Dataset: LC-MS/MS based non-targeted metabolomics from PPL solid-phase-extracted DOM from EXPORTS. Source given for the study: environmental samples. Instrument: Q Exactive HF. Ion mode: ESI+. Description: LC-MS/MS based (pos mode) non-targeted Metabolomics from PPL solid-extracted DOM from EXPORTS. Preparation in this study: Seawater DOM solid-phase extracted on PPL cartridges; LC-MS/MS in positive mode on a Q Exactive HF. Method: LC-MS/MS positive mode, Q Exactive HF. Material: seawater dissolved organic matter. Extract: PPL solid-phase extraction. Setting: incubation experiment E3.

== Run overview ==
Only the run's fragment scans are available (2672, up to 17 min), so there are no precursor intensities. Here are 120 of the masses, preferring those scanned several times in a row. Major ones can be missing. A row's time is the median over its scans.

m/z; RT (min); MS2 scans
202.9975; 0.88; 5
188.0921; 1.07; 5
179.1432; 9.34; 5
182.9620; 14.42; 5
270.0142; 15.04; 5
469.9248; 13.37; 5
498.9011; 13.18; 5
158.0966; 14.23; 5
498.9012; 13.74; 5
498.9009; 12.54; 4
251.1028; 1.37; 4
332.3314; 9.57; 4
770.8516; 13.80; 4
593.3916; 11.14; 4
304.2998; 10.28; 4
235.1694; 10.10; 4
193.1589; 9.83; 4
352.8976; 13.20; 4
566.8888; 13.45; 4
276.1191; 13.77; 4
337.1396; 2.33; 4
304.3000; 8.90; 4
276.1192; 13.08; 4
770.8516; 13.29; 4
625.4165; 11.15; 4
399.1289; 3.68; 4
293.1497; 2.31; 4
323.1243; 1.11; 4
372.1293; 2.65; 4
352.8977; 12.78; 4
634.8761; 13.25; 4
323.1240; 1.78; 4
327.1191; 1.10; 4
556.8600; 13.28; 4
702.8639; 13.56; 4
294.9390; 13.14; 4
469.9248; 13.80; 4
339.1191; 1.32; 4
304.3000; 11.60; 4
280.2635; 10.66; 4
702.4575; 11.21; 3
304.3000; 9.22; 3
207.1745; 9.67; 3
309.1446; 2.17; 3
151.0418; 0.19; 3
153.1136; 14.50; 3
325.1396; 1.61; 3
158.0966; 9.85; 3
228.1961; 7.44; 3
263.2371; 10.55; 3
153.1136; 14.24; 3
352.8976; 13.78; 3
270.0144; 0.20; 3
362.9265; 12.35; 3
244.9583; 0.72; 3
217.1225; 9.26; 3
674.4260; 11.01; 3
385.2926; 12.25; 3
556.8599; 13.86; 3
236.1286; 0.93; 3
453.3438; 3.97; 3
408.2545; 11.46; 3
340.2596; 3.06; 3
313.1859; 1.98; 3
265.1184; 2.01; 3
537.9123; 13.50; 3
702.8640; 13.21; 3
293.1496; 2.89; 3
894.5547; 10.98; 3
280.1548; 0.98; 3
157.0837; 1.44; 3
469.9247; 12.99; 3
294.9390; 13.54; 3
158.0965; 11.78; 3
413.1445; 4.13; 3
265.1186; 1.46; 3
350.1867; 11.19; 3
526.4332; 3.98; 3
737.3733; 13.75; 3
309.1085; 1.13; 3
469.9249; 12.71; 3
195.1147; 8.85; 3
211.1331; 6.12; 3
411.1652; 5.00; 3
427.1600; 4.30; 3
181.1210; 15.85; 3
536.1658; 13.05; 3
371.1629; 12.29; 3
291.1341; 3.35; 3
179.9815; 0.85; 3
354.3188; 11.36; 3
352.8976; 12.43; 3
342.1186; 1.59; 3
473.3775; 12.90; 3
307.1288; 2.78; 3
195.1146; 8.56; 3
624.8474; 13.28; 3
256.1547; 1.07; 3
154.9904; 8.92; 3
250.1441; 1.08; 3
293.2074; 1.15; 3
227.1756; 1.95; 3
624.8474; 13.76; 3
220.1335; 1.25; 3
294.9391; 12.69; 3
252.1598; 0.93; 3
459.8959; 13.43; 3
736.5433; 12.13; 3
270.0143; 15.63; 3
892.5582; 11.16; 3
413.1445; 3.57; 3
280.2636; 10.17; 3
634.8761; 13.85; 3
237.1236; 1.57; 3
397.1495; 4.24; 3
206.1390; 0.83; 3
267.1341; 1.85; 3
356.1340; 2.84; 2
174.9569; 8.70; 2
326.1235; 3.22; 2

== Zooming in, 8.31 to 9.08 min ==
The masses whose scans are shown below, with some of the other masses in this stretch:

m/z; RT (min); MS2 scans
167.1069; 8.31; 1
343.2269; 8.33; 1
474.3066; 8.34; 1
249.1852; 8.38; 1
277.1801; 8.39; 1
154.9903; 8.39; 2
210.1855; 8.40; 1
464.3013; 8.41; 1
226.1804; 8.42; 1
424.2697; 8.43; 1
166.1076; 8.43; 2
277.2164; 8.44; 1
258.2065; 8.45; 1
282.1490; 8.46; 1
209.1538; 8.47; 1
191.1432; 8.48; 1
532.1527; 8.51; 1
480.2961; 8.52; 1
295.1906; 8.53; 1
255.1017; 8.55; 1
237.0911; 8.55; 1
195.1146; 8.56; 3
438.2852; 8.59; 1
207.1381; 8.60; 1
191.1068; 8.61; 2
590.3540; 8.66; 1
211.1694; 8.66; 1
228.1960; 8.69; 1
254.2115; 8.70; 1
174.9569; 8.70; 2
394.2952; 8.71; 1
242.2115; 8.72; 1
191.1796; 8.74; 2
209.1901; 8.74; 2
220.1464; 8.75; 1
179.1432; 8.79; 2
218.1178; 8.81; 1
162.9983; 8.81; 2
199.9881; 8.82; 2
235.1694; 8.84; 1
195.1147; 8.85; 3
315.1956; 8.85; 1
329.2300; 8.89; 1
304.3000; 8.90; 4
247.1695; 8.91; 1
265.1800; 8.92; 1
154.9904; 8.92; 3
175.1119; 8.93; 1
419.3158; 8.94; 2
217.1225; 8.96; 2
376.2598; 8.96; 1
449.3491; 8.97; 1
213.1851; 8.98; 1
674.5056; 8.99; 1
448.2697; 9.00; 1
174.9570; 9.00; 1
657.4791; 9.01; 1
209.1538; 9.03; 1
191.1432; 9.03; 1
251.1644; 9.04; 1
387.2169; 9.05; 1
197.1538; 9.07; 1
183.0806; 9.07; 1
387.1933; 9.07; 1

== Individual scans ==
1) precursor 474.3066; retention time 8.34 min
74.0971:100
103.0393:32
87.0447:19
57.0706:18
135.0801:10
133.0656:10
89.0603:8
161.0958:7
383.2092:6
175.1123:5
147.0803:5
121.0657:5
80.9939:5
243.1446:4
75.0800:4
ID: Ion formula probably C24H44NO8+.
Fragment ions: m/z 57.0706 C4H9+; m/z 75.0800 C4H11O+; m/z 87.0447 C4H7O2+; m/z 89.0603 C4H9O2+; m/z 103.0393 C4H7O3+; m/z 121.0657 C8H9O+; m/z 133.0656 C9H9O+; m/z 135.0801 C9H11O+; m/z 147.0803 C10H11O+; m/z 161.0958 C11H13O+; m/z 175.1123 C12H15O+

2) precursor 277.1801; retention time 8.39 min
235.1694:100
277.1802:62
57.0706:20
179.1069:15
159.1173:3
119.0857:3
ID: Composition C17H25O3+; not identified further.
Fragment ions: m/z 57.0706 C4H9+; m/z 179.1069 C11H15O2+ (loss of C6H10O); m/z 235.1694 C15H23O2+ (loss of C2H2O); m/z 277.1802 C17H25O3+ (precursor)

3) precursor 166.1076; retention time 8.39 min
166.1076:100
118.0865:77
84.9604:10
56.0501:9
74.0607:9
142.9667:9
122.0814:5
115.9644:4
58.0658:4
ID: Composition C6H16NO4+; not identified further.
Fragment ions: m/z 56.0501 C3H6N+; m/z 58.0658 C3H8N+; m/z 74.0607 C3H8NO+ (loss of C3H8O3); m/z 118.0865 C5H12NO2+ (loss of CH4O2); m/z 122.0814 C4H12NO3+ (loss of C2H4O); m/z 166.1076 C6H16NO4+ (precursor)
Candidates for C6H15NO4 [M+H]+, with the chance of each: 48% 2-hydroxy-N,N-bis(2-hydroxyethyl)ethanamine oxide, [O-][N+](CCO)(CCO)CCO; 52% something else

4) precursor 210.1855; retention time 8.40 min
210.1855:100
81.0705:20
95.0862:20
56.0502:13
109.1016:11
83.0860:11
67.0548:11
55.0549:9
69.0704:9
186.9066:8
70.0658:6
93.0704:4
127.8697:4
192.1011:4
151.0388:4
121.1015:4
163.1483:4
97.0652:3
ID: Composition C13H24NO+; not identified further.
Fragment ions: m/z 55.0549 C4H7+; m/z 56.0502 C3H6N+; m/z 67.0548 C5H7+; m/z 69.0704 C5H9+; m/z 70.0658 C4H8N+; m/z 81.0705 C6H9+; m/z 83.0860 C6H11+; m/z 93.0704 C7H9+; m/z 95.0862 C7H11+; m/z 97.0652 C6H9O+; m/z 109.1016 C8H13+; m/z 121.1015 C9H13+ (loss of C4H11NO); m/z 163.1483 C12H19+ (loss of CH5NO); m/z 210.1855 C13H24NO+ (precursor)
Candidates for C13H25NO2 [M+H-H2O]+, with the chance of each: 10% 13-aminotridec-8-enoic acid, NCCCCC=CCCCCCCC(=O)O; 90% something else

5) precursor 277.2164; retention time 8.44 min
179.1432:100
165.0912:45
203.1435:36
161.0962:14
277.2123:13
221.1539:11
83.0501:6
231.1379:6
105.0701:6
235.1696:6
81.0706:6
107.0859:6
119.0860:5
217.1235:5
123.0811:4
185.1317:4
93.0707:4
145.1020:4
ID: Composition C18H29O2+; not identified further.
Fragment ions: m/z 81.0706 C6H9+; m/z 83.0501 C5H7O+; m/z 93.0707 C7H9+; m/z 105.0701 C8H9+; m/z 107.0859 C8H11+; m/z 119.0860 C9H11+; m/z 123.0811 C8H11O+; m/z 145.1020 C11H13+; m/z 161.0962 C11H13O+; m/z 165.0912 C10H13O2+; m/z 179.1432 C12H19O+ (loss of C6H10O); m/z 203.1435 C14H19O+ (loss of C4H10O); m/z 221.1539 C14H21O2+ (loss of C4H8); m/z 235.1696 C15H23O2+ (loss of C3H6)

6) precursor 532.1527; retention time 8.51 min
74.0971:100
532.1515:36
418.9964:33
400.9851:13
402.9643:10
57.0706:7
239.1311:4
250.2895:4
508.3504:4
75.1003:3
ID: Fragments with one fitting formula: 74.0971 C4H12N+, 57.0706 C4H9+.

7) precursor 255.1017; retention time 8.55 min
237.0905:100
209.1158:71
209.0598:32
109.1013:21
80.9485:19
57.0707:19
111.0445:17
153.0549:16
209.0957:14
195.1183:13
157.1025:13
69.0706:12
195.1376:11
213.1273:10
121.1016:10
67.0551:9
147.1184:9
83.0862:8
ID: Ion formula probably C16H15O3+. This ion alone may not settle the call.

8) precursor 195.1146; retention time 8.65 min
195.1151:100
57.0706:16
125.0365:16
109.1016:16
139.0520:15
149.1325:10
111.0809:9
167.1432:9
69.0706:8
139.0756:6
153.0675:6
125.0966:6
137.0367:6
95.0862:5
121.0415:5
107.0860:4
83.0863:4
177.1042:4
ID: Ion C8H20O3P+, likely [M+H]+ of C8H19O3P; structure open. Class: Organic phosphonic acids and derivatives.
Fragment ions: m/z 57.0706 C4H9+; m/z 69.0706 C5H9+; m/z 83.0863 C6H11+; m/z 95.0862 C7H11+; m/z 107.0860 C8H11+; m/z 109.1016 C8H13+; m/z 125.0365 C3H10O3P+ (loss of C5H10); m/z 137.0367 C4H10O3P+ (loss of C4H10); m/z 139.0520 C4H12O3P+ (loss of C4H8); m/z 153.0675 C5H14O3P+ (loss of C3H6); m/z 195.1151 C8H20O3P+ (precursor)
Candidates for C8H19O3P [M+H]+, with the chance of each: 26% Octylphosphonic acid, CCCCCCCCP(=O)(O)O; 74% something else

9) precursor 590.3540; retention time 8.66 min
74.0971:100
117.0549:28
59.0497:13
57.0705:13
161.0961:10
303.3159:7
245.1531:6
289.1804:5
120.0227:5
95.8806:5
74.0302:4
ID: Fragments with one fitting formula: 117.0549 C5H9O3+, 74.0971 C4H12N+, 59.0497 C3H7O+, 57.0705 C4H9+.

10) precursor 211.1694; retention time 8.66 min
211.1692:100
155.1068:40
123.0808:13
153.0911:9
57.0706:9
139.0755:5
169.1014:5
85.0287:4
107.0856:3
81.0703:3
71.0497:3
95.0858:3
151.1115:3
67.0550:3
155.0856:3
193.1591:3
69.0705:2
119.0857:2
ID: Composition C13H23O2+; not identified further.
Fragment ions: m/z 57.0706 C4H9+; m/z 67.0550 C5H7+; m/z 69.0705 C5H9+; m/z 71.0497 C4H7O+; m/z 81.0703 C6H9+; m/z 85.0287 C4H5O2+; m/z 95.0858 C7H11+; m/z 107.0856 C8H11+; m/z 123.0808 C8H11O+ (loss of C5H12O); m/z 139.0755 C8H11O2+ (loss of C5H12); m/z 151.1115 C10H15O+ (loss of C3H8O); m/z 153.0911 C9H13O2+ (loss of C4H10); m/z 155.1068 C9H15O2+ (loss of C4H8); m/z 193.1591 C13H21O+ (loss of H2O); m/z 211.1692 C13H23O2+ (precursor)

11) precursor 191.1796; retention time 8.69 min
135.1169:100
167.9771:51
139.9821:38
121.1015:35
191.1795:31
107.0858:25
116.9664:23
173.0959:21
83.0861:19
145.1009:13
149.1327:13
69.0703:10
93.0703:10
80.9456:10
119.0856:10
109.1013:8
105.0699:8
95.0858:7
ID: Composition C14H23+; not identified further.
Fragment ions: m/z 69.0703 C5H9+; m/z 83.0861 C6H11+; m/z 93.0703 C7H9+ (loss of C7H14); m/z 95.0858 C7H11+ (loss of C7H12); m/z 105.0699 C8H9+ (loss of C6H14); m/z 107.0858 C8H11+ (loss of C6H12); m/z 109.1013 C8H13+ (loss of C6H10); m/z 119.0856 C9H11+ (loss of C5H12); m/z 121.1015 C9H13+ (loss of C5H10); m/z 135.1169 C10H15+ (loss of C4H8); m/z 149.1327 C11H17+ (loss of C3H6); m/z 191.1795 C14H23+ (precursor)

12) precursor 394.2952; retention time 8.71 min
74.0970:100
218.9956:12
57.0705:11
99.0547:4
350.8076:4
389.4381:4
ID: Composition C23H40NO4+; not identified further.
Fragment ions: m/z 57.0705 C4H9+; m/z 74.0970 C4H12N+

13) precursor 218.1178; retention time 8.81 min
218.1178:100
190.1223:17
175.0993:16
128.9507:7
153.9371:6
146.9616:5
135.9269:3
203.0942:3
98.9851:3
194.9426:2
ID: Composition C13H16NO2+; not identified further.
Fragment ions: m/z 175.0993 C11H13NO+•; m/z 190.1223 C12H16NO+ (loss of CO); m/z 203.0942 C12H13NO2+•; m/z 218.1178 C13H16NO2+ (precursor)
Candidates for C13H15NO2 [M+H]+, with the chance of each: 6% 7-methoxy-1,2,4-trimethylindole-3-carbaldehyde, COc1ccc(C)c2c(C=O)c(C)n(C)c12; 4% 5-methoxy-1,2,7-trimethylindole-3-carbaldehyde, COc1cc(C)c2c(c1)c(C=O)c(C)n2C; 90% something else

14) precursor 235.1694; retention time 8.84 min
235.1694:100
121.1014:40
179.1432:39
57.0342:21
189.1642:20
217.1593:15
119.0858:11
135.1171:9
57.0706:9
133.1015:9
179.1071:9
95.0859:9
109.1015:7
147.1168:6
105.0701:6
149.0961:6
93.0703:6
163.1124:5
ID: Ion C15H23O2+, likely [M+H]+ of C15H22O2; structure open.
Fragment ions: m/z 57.0342 C3H5O+; m/z 57.0706 C4H9+; m/z 93.0703 C7H9+; m/z 95.0859 C7H11+; m/z 105.0701 C8H9+; m/z 109.1015 C8H13+; m/z 119.0858 C9H11+; m/z 121.1014 C9H13+; m/z 133.1015 C10H13+; m/z 135.1171 C10H15+; m/z 147.1168 C11H15+ (loss of C4H8O2); m/z 149.0961 C10H13O+ (loss of C5H10O); m/z 163.1124 C11H15O+ (loss of C4H8O); m/z 179.1071 C11H15O2+ (loss of C4H8); m/z 179.1432 C12H19O+ (loss of C3H4O); m/z 189.1642 C14H21+ (loss of CH2O2); m/z 217.1593 C15H21O+ (loss of H2O); m/z 235.1694 C15H23O2+ (precursor)

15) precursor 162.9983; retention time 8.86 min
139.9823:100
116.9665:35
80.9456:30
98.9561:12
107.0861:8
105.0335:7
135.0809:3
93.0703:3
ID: Likely inorganic or metal-containing ion.

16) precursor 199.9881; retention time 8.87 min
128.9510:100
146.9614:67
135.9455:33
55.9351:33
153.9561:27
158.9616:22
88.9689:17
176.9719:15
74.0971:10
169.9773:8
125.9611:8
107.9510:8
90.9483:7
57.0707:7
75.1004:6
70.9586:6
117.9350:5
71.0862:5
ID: Likely inorganic or metal-containing ion.

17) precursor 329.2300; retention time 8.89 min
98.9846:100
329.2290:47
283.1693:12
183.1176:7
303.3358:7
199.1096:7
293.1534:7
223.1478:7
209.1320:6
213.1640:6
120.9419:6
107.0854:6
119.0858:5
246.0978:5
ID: Composition C16H34NaO5+; not identified further. This ion alone may not settle the call.

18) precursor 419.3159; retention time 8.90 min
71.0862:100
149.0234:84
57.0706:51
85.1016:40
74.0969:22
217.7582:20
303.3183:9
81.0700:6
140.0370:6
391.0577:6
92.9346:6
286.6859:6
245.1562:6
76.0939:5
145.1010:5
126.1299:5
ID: Ion C26H43O4+, likely [M+H]+ of C26H42O4; structure open.
Fragment ions: m/z 57.0706 C4H9+; m/z 71.0862 C5H11+; m/z 81.0700 C6H9+; m/z 85.1016 C6H13+; m/z 145.1010 C11H13+; m/z 149.0234 C8H5O3+

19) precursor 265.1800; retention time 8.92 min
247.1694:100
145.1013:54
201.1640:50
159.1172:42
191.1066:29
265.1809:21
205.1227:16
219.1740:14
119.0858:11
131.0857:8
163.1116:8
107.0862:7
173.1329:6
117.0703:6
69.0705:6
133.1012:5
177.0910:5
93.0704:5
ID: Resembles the [M+H]+ spectrum of parthenolide (C=C1C(=O)OC2C1CCC(C)=CCCC1(C)OC21, m/z 249.1485); the precursor differs by +CH4. So [M+H]+ of C16H24O3. The formula is firmer than the structure.
Fragment ions: m/z 69.0705 C5H9+; m/z 93.0704 C7H9+; m/z 107.0862 C8H11+; m/z 117.0703 C9H9+; m/z 119.0858 C9H11+; m/z 131.0857 C10H11+; m/z 133.1012 C10H13+; m/z 145.1013 C11H13+; m/z 159.1172 C12H15+; m/z 163.1116 C11H15O+; m/z 173.1329 C13H17+ (loss of C3H8O3); m/z 191.1066 C12H15O2+ (loss of C4H10O); m/z 201.1640 C15H21+ (loss of CH2O2 + H2O); m/z 205.1227 C13H17O2+ (loss of C3H8O); m/z 247.1694 C16H23O2+ (loss of H2O); m/z 265.1809 C16H25O3+ (precursor)

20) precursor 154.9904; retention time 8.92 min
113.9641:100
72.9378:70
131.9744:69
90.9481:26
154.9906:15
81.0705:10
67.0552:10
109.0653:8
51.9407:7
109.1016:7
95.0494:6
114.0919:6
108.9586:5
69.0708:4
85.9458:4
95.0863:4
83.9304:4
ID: Likely inorganic or metal-containing ion.

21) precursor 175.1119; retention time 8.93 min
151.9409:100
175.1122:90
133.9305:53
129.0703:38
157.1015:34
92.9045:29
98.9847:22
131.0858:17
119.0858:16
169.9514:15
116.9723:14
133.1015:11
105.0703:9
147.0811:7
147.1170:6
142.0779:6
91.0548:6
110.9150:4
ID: Composition C12H15O+; not identified further.

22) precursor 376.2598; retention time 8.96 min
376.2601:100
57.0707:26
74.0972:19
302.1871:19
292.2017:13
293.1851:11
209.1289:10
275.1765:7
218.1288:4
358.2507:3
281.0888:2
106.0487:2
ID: [M+H]+ of C21H33N3O3, probably CC(C)(C)C(=O)Nc1cc(NC(=O)C(C)(C)C)cc(NC(=O)C(C)(C)C)c1.
Fragment ions: m/z 57.0707 C4H9+ from *C(C)(C)C; m/z 74.0972 C4H12N+; m/z 209.1289 C11H17N2O2+; m/z 218.1288 C12H16N3O+; m/z 275.1765 C16H23N2O2+ from *c1cc(NC(=O)C(C)(C)C)cc(NC(=O)C(C)(C)C)c1; m/z 302.1871 C17H24N3O2+ (loss of C4H10O); m/z 358.2507 C21H32N3O2+ (loss of H2O); m/z 376.2601 C21H34N3O3+ (precursor)
Candidates for C21H33N3O3 [M+H]+, with the chance of each: 72% CC(C)(C)C(=O)Nc1cc(NC(=O)C(C)(C)C)cc(NC(=O)C(C)(C)C)c1; 28% something else

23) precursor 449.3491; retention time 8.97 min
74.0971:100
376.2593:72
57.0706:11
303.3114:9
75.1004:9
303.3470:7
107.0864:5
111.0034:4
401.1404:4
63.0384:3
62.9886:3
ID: Fragments with one fitting formula: 107.0864 C8H11+, 74.0971 C4H12N+.

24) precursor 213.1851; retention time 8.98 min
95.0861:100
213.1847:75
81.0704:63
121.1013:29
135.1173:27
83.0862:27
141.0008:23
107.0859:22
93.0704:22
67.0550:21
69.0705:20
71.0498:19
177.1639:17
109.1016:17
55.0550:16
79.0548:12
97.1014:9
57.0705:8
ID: Ion C13H25O2+, likely [M+H]+ of C13H24O2; structure open.
Fragment ions: m/z 55.0550 C4H7+; m/z 57.0705 C4H9+; m/z 67.0550 C5H7+; m/z 69.0705 C5H9+; m/z 71.0498 C4H7O+; m/z 79.0548 C6H7+; m/z 81.0704 C6H9+; m/z 83.0862 C6H11+; m/z 93.0704 C7H9+; m/z 95.0861 C7H11+; m/z 97.1014 C7H13+; m/z 107.0859 C8H11+; m/z 109.1016 C8H13+; m/z 135.1173 C10H15+; m/z 177.1639 C13H21+ (loss of 2 H2O); m/z 213.1847 C13H25O2+ (precursor)

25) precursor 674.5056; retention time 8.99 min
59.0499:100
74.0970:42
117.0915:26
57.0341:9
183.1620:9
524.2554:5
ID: Composition C33H72NO12+; not identified further.
Fragment ions: m/z 57.0341 C3H5O+; m/z 59.0499 C3H7O+; m/z 117.0915 C6H13O2+

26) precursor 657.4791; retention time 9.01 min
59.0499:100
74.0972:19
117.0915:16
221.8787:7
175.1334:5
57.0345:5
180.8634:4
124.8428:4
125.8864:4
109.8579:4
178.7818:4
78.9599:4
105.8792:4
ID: [M+H]+ of C33H68O12, probably PPG (11), CC(O)COC(C)COC(C)COC(C)COC(C)COC(C)COC(C)COC(C)COC(C)COC(C)COC(C)CO. A better scan would help confirm this.
Fragment ions: m/z 57.0345 C3H5O+; m/z 59.0499 C3H7O+; m/z 117.0915 C6H13O2+; m/z 175.1334 C9H19O3+
Candidates for C33H68O12 [M+H]+, with the chance of each: 72% PPG (11), CC(O)COC(C)COC(C)COC(C)COC(C)COC(C)COC(C)COC(C)COC(C)COC(C)COC(C)CO; 28% something else

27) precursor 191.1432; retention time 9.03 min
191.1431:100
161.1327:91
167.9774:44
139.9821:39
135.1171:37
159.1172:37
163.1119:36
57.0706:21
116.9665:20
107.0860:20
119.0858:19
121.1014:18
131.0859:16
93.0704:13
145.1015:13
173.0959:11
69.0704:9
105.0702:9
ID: Composition C13H19O+; not identified further.
Fragment ions: m/z 57.0706 C4H9+; m/z 69.0704 C5H9+; m/z 93.0704 C7H9+ (loss of C6H10O); m/z 105.0702 C8H9+ (loss of C5H10O); m/z 107.0860 C8H11+ (loss of C5H8O); m/z 119.0858 C9H11+ (loss of C4H8O); m/z 121.1014 C9H13+ (loss of C4H6O); m/z 131.0859 C10H11+ (loss of C3H8O); m/z 135.1171 C10H15+ (loss of C3H4O); m/z 145.1015 C11H13+ (loss of C2H6O); m/z 159.1172 C12H15+ (loss of CH4O); m/z 161.1327 C12H17+ (loss of CH2O); m/z 163.1119 C11H15O+ (loss of C2H4); m/z 191.1431 C13H19O+ (precursor)

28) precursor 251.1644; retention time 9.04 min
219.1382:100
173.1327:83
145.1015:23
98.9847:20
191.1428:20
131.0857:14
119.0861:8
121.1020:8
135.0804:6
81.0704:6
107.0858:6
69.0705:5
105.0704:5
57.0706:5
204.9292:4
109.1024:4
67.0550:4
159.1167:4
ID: Ion C15H23O3+, likely [M+H]+ of C15H22O3; structure open.
Fragment ions: m/z 57.0706 C4H9+; m/z 67.0550 C5H7+; m/z 69.0705 C5H9+; m/z 81.0704 C6H9+; m/z 105.0704 C8H9+; m/z 107.0858 C8H11+; m/z 109.1024 C8H13+; m/z 119.0861 C9H11+; m/z 121.1020 C9H13+; m/z 131.0857 C10H11+; m/z 135.0804 C9H11O+; m/z 145.1015 C11H13+; m/z 159.1167 C12H15+ (loss of C3H8O3); m/z 173.1327 C13H17+ (loss of C2H6O3); m/z 191.1428 C13H19O+ (loss of C2H4O2); m/z 219.1382 C14H19O2+ (loss of CH4O)

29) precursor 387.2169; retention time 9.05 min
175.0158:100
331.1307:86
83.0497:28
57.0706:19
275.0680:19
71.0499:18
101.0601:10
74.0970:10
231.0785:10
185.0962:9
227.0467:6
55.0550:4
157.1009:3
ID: Fragments with one fitting formula: 101.0601 C5H9O2+, 83.0497 C5H7O+, 74.0970 C4H12N+, 71.0499 C4H7O+, 57.0706 C4H9+.

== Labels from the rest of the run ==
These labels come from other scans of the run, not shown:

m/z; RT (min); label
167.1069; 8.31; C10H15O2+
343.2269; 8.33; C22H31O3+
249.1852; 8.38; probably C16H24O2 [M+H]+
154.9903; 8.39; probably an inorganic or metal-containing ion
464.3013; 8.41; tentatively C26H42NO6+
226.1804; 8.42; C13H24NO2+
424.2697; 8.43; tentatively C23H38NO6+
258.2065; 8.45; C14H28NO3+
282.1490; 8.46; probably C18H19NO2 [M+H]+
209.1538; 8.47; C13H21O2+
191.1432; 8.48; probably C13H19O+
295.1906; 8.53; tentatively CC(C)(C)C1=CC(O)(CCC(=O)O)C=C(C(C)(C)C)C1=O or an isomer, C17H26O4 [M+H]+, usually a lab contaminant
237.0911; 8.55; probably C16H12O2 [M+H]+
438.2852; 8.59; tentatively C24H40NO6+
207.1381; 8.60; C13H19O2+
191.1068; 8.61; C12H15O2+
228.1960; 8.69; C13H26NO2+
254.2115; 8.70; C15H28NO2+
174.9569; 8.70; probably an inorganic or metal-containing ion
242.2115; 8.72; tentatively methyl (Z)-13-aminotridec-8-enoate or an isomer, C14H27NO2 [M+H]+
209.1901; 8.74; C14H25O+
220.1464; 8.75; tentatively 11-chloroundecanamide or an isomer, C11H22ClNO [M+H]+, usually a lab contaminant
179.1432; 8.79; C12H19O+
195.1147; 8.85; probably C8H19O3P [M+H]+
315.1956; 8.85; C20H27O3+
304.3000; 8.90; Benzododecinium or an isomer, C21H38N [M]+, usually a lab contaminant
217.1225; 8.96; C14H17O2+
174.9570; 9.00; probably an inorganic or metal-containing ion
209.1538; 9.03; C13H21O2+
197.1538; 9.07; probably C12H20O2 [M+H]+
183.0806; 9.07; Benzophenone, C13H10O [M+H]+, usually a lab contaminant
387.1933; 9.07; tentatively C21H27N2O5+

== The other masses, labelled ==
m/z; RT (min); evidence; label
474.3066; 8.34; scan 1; tentatively C24H44NO8+
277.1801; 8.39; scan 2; C17H25O3+
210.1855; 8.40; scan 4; C13H24NO+
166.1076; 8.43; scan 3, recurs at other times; C6H16NO4+ (perhaps background, or a peak's tail)
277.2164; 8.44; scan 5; C18H29O2+
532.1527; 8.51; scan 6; unknown
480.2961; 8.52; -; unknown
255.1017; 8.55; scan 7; tentatively C16H15O3+
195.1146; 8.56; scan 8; probably C8H19O3P [M+H]+
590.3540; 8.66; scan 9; unknown
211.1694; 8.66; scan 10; C13H23O2+
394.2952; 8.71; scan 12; C23H40NO4+
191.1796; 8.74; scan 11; C14H23+
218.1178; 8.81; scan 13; C13H16NO2+
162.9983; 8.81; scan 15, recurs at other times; probably an inorganic or metal-containing ion (perhaps background, or a peak's tail)
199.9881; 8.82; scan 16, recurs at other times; probably an inorganic or metal-containing ion (perhaps background, or a peak's tail)
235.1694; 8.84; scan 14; probably C15H22O2 [M+H]+
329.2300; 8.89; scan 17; probably C16H34NaO5+
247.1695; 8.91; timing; probably [M+H-H2O]+ of the molecule that gives 265.1800 (C16H24O3)
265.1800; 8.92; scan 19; probably C16H24O3 [M+H]+
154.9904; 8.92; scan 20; probably an inorganic or metal-containing ion
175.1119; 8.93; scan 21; probably C12H15O+
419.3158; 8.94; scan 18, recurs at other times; probably C26H42O4 [M+H]+ (perhaps background, or a peak's tail)
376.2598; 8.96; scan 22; likely CC(C)(C)C(=O)Nc1cc(NC(=O)C(C)(C)C)cc(NC(=O)C(C)(C)C)c1, C21H33N3O3 [M+H]+, usually a lab contaminant
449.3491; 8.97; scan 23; unknown
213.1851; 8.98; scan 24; probably C13H24O2 [M+H]+
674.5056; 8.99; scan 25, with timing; probably [M+NH4]+ of the molecule that gives 657.4791 (likely PPG (11)), usually a lab contaminant
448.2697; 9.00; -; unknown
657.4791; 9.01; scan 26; likely PPG (11), C33H68O12 [M+H]+, usually a lab contaminant
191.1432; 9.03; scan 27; C13H19O+
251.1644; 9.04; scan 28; probably C15H22O3 [M+H]+
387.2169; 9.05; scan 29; unknown

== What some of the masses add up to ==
- At 8.92 min, 2 masses probably come from one molecule, C16H24O3: 265.1800 [M+H]+ and 247.1695 [M+H-H2O]+.
- At 9.01 min, 2 masses probably come from one molecule, likely PPG (11) (C33H68O12), usually a lab contaminant: 657.4791 [M+H]+ and 674.5056 [M+NH4]+.